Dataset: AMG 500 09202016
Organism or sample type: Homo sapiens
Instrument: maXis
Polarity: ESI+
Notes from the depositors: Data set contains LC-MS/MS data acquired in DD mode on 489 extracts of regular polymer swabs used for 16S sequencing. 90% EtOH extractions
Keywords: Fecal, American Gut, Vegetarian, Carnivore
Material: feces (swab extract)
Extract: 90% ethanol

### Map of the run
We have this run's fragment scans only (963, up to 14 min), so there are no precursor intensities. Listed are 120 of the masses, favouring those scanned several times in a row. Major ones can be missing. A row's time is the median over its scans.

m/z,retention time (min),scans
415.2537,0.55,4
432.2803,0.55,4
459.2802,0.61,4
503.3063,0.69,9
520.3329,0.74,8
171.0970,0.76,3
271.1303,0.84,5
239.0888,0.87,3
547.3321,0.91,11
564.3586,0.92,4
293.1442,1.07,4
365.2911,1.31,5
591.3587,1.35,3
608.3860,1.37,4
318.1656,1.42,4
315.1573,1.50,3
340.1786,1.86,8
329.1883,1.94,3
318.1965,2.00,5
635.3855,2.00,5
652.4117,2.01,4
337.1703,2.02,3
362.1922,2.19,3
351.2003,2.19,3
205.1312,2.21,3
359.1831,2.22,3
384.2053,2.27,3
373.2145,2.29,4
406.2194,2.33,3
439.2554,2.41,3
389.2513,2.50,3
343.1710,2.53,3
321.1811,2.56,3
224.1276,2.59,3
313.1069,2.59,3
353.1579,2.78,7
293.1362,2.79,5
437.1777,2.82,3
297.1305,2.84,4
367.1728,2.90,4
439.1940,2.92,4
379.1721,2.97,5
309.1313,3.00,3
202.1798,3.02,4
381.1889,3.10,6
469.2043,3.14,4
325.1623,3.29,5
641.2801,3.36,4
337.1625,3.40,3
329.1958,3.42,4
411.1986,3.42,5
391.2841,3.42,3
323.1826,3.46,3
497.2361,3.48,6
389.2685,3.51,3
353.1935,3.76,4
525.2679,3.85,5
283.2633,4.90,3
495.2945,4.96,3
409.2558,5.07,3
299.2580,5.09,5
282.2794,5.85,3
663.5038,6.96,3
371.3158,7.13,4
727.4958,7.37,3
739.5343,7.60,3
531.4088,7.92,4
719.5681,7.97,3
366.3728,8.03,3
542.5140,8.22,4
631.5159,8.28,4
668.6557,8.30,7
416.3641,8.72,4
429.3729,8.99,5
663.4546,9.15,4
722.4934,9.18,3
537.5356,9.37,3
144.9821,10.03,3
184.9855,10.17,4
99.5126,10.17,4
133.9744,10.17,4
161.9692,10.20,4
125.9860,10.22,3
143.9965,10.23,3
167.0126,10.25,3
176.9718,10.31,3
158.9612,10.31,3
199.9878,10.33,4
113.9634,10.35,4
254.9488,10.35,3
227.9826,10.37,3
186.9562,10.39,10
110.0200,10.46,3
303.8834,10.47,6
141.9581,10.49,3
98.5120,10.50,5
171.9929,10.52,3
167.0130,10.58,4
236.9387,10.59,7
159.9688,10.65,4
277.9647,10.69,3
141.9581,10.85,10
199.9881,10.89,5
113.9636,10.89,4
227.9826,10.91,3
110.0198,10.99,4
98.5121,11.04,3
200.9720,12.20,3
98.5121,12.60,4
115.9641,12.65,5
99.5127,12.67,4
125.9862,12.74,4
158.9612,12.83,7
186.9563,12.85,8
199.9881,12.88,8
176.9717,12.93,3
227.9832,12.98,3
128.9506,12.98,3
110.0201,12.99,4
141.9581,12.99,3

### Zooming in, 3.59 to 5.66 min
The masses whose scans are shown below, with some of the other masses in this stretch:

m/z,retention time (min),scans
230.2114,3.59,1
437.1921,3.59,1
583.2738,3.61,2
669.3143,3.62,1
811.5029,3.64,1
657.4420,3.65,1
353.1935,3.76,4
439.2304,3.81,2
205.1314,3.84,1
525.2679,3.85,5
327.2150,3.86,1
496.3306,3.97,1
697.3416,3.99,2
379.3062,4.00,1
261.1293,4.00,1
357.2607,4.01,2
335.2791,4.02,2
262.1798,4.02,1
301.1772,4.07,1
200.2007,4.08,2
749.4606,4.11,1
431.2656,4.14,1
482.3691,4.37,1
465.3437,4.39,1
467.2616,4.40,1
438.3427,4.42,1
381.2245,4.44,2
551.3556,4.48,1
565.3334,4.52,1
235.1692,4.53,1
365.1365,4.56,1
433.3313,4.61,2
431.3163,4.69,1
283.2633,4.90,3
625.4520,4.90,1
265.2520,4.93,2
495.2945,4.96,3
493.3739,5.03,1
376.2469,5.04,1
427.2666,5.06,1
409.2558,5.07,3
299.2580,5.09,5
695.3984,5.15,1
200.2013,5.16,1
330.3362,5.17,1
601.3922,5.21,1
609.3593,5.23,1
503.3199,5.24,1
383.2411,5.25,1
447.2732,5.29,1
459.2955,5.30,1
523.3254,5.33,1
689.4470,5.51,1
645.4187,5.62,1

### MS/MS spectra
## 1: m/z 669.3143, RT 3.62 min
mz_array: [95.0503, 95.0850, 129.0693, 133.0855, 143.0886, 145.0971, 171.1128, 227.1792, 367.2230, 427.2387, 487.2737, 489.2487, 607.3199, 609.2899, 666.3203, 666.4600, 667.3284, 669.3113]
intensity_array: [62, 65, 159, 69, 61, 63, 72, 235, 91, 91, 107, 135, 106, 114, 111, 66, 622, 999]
Neutral losses: C2H4O2 to 609.2899, C6H12O6 to 489.2487.

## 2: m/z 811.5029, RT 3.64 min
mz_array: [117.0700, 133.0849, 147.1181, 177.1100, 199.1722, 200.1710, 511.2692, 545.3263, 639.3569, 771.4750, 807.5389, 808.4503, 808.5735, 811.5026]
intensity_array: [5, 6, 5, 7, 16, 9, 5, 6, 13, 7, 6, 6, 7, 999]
Tentative composition C38H76NaO16+.

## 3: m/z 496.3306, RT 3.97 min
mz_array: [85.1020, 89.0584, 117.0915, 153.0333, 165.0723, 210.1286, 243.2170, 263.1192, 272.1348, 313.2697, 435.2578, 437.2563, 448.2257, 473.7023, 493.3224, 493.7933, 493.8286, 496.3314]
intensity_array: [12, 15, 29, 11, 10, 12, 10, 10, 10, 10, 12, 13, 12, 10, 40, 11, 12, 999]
Neutral losses: C3H9N to 437.2563.

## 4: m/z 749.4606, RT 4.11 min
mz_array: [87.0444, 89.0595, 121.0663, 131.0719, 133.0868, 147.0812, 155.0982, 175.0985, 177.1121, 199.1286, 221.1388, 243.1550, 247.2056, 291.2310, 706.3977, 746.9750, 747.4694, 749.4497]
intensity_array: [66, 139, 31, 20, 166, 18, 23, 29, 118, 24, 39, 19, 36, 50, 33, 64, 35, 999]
Unassigned.

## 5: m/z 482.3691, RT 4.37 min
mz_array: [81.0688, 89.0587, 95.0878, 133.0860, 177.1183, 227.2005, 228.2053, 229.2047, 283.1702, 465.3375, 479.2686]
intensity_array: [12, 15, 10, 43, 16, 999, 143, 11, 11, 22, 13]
[M+NH4]+ of C24H48O8; probably CCCCCCCCCCCC(=O)OCCOCCOCCOCCOCCOCCO or a near isomer.
Assigned peaks:
  227.2005 = C14H27O2+
  133.0860 = C6H13O3+

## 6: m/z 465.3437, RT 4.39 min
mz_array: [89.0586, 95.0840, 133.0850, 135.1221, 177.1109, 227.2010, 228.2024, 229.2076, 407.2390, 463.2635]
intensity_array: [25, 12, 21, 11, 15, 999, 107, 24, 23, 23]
Comes out with scan 5, and the two masses fit one molecule, C24H48O8, as [M+NH4]+ there and [M+H]+ here. So this ion is probably C24H49O8+.
Assigned peaks:
  227.2010 = C14H27O2+

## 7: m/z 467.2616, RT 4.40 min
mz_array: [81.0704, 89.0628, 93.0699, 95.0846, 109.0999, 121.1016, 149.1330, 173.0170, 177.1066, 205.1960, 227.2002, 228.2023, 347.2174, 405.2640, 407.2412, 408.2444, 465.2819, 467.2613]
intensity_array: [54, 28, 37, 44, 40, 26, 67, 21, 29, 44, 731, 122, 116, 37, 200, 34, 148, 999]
Likely formula C23H40O8 ([M+Na]+, ion C23H40NaO8+).
Assigned peaks:
  467.2613 = precursor
  407.2412 = C21H36NaO6+ (loss of C2H4O2)
  347.2174 = C19H32NaO4+
  227.2002 = C14H27O2+
  205.1960 = C15H25+
  149.1330 = C11H17+
  95.0846 = C7H11+
  93.0699 = C7H9+
  81.0704 = C6H9+

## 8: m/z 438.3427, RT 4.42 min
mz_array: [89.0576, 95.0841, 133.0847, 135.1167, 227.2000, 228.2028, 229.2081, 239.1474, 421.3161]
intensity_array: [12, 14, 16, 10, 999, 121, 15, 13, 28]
[M+NH4]+ of C22H44O7; probably CCCCCCCCCCCC(=O)OCCOCCOCCOCCOCCO or a near isomer. Likely class: Fatty Acyls.
Assigned peaks:
  227.2000 = C14H27O2+

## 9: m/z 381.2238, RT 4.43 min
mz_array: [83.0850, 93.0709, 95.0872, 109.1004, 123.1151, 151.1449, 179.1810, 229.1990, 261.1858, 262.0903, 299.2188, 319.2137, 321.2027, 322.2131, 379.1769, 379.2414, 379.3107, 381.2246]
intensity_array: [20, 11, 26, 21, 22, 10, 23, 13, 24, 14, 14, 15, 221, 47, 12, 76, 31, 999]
Tentative composition C19H34NaO6+. A better scan would help confirm this.
Assigned peaks:
  381.2246 = precursor
  321.2027 = C17H30NaO4+ (loss of C2H4O2)
  299.2188 = C15H32NaO4+ (loss of C4H2O2)
  261.1858 = C17H25O2+
  109.1004 = C8H13+
  93.0709 = C7H9+
  83.0850 = C6H11+

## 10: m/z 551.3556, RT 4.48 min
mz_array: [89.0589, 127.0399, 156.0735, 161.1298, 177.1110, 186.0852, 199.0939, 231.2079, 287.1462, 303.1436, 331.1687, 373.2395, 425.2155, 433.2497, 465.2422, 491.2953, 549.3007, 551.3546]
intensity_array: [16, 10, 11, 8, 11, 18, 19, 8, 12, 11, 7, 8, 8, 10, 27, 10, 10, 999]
Tentative composition C31H51O8+. A better scan would help confirm this.

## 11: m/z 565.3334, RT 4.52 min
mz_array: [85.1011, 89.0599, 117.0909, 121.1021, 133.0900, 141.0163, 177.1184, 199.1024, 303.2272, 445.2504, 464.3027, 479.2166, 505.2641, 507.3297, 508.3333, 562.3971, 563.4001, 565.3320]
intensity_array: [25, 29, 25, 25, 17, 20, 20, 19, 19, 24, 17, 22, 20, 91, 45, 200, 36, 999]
Tentative composition C29H50NaO9+. A better scan would help confirm this.

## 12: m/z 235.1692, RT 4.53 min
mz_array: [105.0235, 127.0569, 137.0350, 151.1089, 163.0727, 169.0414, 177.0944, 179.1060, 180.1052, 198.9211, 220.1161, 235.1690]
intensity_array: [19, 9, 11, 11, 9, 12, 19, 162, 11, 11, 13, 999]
Likely formula C15H22O2 ([M+H]+, ion C15H23O2+).
Ranked candidates for C15H22O2 [M+H]+:
  Petasol, C=C(C)C1CC2(C)C(=CC1=O)CCC(O)C2C: 11%
  other: 89%
Assigned peaks:
  235.1690 = precursor
  179.1060 = C11H15O2+ (loss of C4H8)

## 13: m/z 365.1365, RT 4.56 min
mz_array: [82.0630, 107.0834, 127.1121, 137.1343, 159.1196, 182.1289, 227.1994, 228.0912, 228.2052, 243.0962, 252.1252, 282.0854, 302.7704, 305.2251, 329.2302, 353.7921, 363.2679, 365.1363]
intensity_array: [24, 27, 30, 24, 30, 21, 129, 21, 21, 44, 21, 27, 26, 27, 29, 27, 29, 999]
Tentative composition C20H22NaO5+. This ion alone may not settle the call.

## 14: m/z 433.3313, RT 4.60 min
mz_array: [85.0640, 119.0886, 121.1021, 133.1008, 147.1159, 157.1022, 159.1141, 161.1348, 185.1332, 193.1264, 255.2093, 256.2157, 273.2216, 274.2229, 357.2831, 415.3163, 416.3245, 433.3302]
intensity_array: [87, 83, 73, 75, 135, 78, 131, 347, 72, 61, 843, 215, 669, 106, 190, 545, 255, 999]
Tentative composition C27H45O4+. This ion alone may not settle the call.

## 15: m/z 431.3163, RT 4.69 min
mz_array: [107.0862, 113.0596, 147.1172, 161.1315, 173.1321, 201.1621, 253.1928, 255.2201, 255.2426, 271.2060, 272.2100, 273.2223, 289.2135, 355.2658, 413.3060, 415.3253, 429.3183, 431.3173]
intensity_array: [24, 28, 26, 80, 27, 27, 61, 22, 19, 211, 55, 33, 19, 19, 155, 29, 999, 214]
Ion formula C27H43O4+; adduct and structure open. A better scan would help confirm this. Some main peaks are unassigned, so the spectrum may be mixed.

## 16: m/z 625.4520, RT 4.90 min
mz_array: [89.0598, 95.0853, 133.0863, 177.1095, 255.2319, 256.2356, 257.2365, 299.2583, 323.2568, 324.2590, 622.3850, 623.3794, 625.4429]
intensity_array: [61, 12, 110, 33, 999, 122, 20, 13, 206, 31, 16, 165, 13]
Likely formula C32H64O11 ([M+H]+, ion C32H65O11+). Likely class: Fatty Acyls.
Ranked candidates for C32H64O11 [M+H]+:
  CCCCCCCCCCCCCC(=O)OCCOCCOCCOCCOCCOCCOCCOCCOCCO: 45%
  other: 55%
Assigned peaks:
  323.2568 = C20H35O3+
  255.2319 = C16H31O2+
  133.0863 = C6H13O3+
  89.0598 = C4H9O2+

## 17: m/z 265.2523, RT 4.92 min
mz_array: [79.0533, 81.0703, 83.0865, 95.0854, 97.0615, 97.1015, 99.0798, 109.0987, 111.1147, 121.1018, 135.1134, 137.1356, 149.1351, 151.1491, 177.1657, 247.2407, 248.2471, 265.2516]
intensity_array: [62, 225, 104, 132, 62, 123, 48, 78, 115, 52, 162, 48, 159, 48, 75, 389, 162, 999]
Ion formula C18H33O+; adduct and structure open. Likely class: Fatty Acyls.
Assigned peaks:
  265.2516 = precursor
  247.2407 = C18H31+ (loss of H2O)
  151.1491 = C11H19+
  121.1018 = C9H13+
  99.0798 = C6H11O+
  97.1015 = C7H13+
  95.0854 = C7H11+
  83.0865 = C6H11+
  81.0703 = C6H9+
  79.0533 = C6H7+

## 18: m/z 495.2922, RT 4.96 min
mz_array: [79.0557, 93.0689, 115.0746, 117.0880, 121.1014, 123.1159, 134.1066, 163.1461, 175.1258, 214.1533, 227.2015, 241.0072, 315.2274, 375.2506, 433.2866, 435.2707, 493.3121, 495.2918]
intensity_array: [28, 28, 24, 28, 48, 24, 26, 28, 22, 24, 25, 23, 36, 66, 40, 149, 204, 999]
Tentative composition C25H44NaO8+.
Assigned peaks:
  495.2918 = precursor
  435.2707 = C23H40NaO6+ (loss of C2H4O2)
  315.2274 = C19H32NaO2+
  227.2015 = C14H27O2+
  123.1159 = C9H15+
  121.1014 = C9H13+
  115.0746 = C6H11O2+
  93.0689 = C7H9+

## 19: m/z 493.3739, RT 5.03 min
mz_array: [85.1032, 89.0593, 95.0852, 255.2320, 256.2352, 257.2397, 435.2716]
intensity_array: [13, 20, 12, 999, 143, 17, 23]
[M+H]+ of C26H52O8; a weak lead is CCCCCCCCCCCCCC(=O)OCCOCCOCCOCCOCCOCCO or something close to it. Likely class: Fatty Acyls.
Assigned peaks:
  255.2320 = C16H31O2+

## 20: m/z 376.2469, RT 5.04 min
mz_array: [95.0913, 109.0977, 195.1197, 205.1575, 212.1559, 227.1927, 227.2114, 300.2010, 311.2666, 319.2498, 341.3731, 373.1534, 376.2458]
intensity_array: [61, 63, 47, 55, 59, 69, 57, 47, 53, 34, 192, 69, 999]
Tentative composition C20H35NNaO4+. This ion alone may not settle the call.

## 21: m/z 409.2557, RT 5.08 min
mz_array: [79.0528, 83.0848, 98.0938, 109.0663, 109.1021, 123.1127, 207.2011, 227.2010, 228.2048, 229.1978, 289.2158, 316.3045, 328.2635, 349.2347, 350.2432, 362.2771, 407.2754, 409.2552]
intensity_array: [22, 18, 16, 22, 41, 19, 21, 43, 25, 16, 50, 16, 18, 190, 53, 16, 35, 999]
Tentative composition C21H38NaO6+.
Assigned peaks:
  409.2552 = precursor
  349.2347 = C19H34NaO4+ (loss of C2H4O2)
  289.2158 = C19H29O2+
  227.2010 = C14H27O2+
  109.1021 = C8H13+
  83.0848 = C6H11+

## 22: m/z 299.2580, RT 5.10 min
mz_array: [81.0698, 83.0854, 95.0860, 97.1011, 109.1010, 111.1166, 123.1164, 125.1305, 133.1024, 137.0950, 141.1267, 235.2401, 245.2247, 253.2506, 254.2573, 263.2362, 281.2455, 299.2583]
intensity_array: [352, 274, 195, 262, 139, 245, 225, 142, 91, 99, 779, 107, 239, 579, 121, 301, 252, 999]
Likely formula C18H34O3 ([M+H]+, ion C18H35O3+). Likely class: Fatty Acyls.
Ranked candidates for C18H34O3 [M+H]+:
  10-Oxooctadecanoic acid, CCCCCCCCC(=O)CCCCCCCCC(=O)O: 26%
  FA 18:1+1O, CCCCCCCCC1OC1CCCCCCCC(=O)O: 5%
  other: 69%
Assigned peaks:
  299.2583 = precursor
  281.2455 = C18H33O2+ (loss of H2O)
  263.2362 = C18H31O+ (loss of 2 H2O)
  245.2247 = C18H29+ (loss of 3 H2O)
  141.1267 = C9H17O+
  137.0950 = C9H13O+
  123.1164 = C9H15+
  111.1166 = C8H15+
  109.1010 = C8H13+
  97.1011 = C7H13+
  95.0860 = C7H11+
  83.0854 = C6H11+
  81.0698 = C6H9+

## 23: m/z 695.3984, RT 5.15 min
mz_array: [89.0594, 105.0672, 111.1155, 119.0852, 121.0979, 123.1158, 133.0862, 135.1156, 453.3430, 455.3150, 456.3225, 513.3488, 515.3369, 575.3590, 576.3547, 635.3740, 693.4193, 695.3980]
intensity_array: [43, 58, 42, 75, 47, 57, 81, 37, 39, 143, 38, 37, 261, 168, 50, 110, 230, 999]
Neutral losses: C2H4O2 to 635.3740, C6H12O6 to 515.3369.

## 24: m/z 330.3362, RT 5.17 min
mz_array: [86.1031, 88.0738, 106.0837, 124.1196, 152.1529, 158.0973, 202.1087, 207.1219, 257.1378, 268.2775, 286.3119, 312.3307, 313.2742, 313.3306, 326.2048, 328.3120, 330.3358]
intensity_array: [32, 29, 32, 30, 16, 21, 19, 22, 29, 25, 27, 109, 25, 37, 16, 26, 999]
Tentative composition C20H44NO2+.

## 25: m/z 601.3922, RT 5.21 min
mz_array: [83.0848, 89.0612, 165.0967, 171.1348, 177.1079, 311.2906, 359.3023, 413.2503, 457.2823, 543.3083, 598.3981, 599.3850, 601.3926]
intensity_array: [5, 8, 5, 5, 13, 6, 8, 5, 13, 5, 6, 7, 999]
Tentative composition C30H58NaO10+. This ion alone may not settle the call.

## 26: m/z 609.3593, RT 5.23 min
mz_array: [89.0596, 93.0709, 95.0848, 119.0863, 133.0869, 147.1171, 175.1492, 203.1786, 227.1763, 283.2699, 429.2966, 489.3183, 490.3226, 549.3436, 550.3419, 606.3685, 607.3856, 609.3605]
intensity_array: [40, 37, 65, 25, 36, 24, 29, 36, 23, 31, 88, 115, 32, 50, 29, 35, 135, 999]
Tentative composition C33H53O10+. A better scan would help confirm this.

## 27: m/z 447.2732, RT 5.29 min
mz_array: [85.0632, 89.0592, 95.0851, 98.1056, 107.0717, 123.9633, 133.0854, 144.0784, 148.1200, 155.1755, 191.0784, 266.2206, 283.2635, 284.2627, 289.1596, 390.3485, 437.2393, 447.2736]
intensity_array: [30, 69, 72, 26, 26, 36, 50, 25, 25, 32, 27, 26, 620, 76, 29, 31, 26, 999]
Not annotated.

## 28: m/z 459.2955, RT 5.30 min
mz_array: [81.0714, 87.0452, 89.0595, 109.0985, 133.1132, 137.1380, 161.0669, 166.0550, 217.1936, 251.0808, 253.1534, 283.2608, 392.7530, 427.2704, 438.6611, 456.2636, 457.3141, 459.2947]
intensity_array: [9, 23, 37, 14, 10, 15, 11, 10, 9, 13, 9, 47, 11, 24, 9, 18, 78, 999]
Neutral losses: CH4O to 427.2704.

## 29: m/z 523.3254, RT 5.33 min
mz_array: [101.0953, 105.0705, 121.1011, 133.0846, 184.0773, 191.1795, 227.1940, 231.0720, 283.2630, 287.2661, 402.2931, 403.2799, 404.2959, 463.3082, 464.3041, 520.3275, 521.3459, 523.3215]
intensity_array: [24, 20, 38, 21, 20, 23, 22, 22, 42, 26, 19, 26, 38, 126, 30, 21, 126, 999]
Tentative composition C27H48NaO8+. A better scan would help confirm this.

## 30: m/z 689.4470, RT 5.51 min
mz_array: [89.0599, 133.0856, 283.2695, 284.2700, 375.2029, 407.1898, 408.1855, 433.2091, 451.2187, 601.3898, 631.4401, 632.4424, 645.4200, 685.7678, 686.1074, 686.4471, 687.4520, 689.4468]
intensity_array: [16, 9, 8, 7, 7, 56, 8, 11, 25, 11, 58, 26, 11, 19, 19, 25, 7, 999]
[M+Na]+ of C34H66O12; a weak lead is CCCCCCCCCCCCCCCC(=O)OCCOCCOCCOCCOCCOCCOCCOCCOCC(=O)O or something close to it.
Assigned peaks:
  689.4468 = precursor
  601.3898 = C30H58NaO10+ (loss of C4H8O2)
  451.2187 = C20H35O11+
  375.2029 = C18H31O8+
  133.0856 = C6H13O3+
  89.0599 = C4H9O2+

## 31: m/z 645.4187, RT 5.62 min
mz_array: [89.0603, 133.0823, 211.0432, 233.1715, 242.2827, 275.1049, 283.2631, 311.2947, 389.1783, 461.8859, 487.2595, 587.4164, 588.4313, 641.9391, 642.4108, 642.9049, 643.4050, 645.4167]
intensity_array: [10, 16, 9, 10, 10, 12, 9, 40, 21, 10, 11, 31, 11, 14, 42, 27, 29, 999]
Ion formula C32H62NaO11+; adduct and structure open. A better scan would help confirm this.

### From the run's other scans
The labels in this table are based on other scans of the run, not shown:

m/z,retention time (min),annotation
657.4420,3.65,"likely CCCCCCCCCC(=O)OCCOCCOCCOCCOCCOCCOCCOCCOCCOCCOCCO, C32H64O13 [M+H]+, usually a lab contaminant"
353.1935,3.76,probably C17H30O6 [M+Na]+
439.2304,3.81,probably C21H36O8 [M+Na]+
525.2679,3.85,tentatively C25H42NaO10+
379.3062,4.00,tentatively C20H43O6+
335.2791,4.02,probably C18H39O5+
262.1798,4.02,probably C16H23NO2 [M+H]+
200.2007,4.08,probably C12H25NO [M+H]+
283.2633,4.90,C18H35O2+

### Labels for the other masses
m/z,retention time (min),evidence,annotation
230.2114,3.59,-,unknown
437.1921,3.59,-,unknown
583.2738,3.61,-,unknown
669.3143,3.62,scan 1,unknown
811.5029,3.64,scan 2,tentatively C38H76NaO16+
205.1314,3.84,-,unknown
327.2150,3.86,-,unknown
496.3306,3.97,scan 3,unknown
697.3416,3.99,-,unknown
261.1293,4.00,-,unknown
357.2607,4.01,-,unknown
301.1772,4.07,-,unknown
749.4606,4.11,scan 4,unknown
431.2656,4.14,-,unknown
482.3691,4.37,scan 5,"likely CCCCCCCCCCCC(=O)OCCOCCOCCOCCOCCOCCO or an isomer, C24H48O8 [M+NH4]+, usually a lab contaminant"
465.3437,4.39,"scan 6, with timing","probably [M+H]+ of the molecule that gives 482.3691 (likely CCCCCCCCCCCC(=O)OCCOCCOCCOCCOCCOCCO or an isomer), usually a lab contaminant"
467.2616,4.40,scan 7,probably C23H40O8 [M+Na]+
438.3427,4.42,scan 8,"likely CCCCCCCCCCCC(=O)OCCOCCOCCOCCOCCO or an isomer, C22H44O7 [M+NH4]+, usually a lab contaminant"
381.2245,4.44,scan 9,tentatively C19H34NaO6+
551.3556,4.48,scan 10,tentatively C31H51O8+
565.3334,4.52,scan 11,tentatively C29H50NaO9+
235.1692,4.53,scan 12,probably C15H22O2 [M+H]+
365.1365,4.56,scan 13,tentatively C20H22NaO5+
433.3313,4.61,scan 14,tentatively C27H45O4+
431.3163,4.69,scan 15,probably C27H43O4+ (the spectrum may be mixed)
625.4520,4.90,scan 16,probably C32H64O11 [M+H]+
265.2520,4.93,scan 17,C18H33O+
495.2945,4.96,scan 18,tentatively C25H44NaO8+
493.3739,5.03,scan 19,"tentatively CCCCCCCCCCCCCC(=O)OCCOCCOCCOCCOCCOCCO or an isomer, C26H52O8 [M+H]+, usually a lab contaminant"
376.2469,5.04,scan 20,tentatively C20H35NNaO4+
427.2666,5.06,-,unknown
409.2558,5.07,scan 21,tentatively C21H38NaO6+
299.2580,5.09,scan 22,probably C18H34O3 [M+H]+
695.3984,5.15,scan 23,unknown
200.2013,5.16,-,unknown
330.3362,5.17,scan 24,tentatively C20H44NO2+
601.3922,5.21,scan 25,tentatively C30H58NaO10+
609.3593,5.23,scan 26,tentatively C33H53O10+
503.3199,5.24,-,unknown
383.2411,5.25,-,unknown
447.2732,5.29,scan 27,unknown
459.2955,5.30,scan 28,unknown
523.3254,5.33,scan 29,tentatively C27H48NaO8+
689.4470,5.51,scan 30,"tentatively CCCCCCCCCCCCCCCC(=O)OCCOCCOCCOCCOCCOCCOCCOCCOCC(=O)O or an isomer, C34H66O12 [M+Na]+, usually a lab contaminant"
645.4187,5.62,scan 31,probably C32H62NaO11+

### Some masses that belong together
- At 4.37 min, 2 masses probably come from one molecule, likely CCCCCCCCCCCC(=O)OCCOCCOCCOCCOCCOCCO or an isomer (C24H48O8), usually a lab contaminant: 482.3691 [M+NH4]+ and 465.3437 [M+H]+.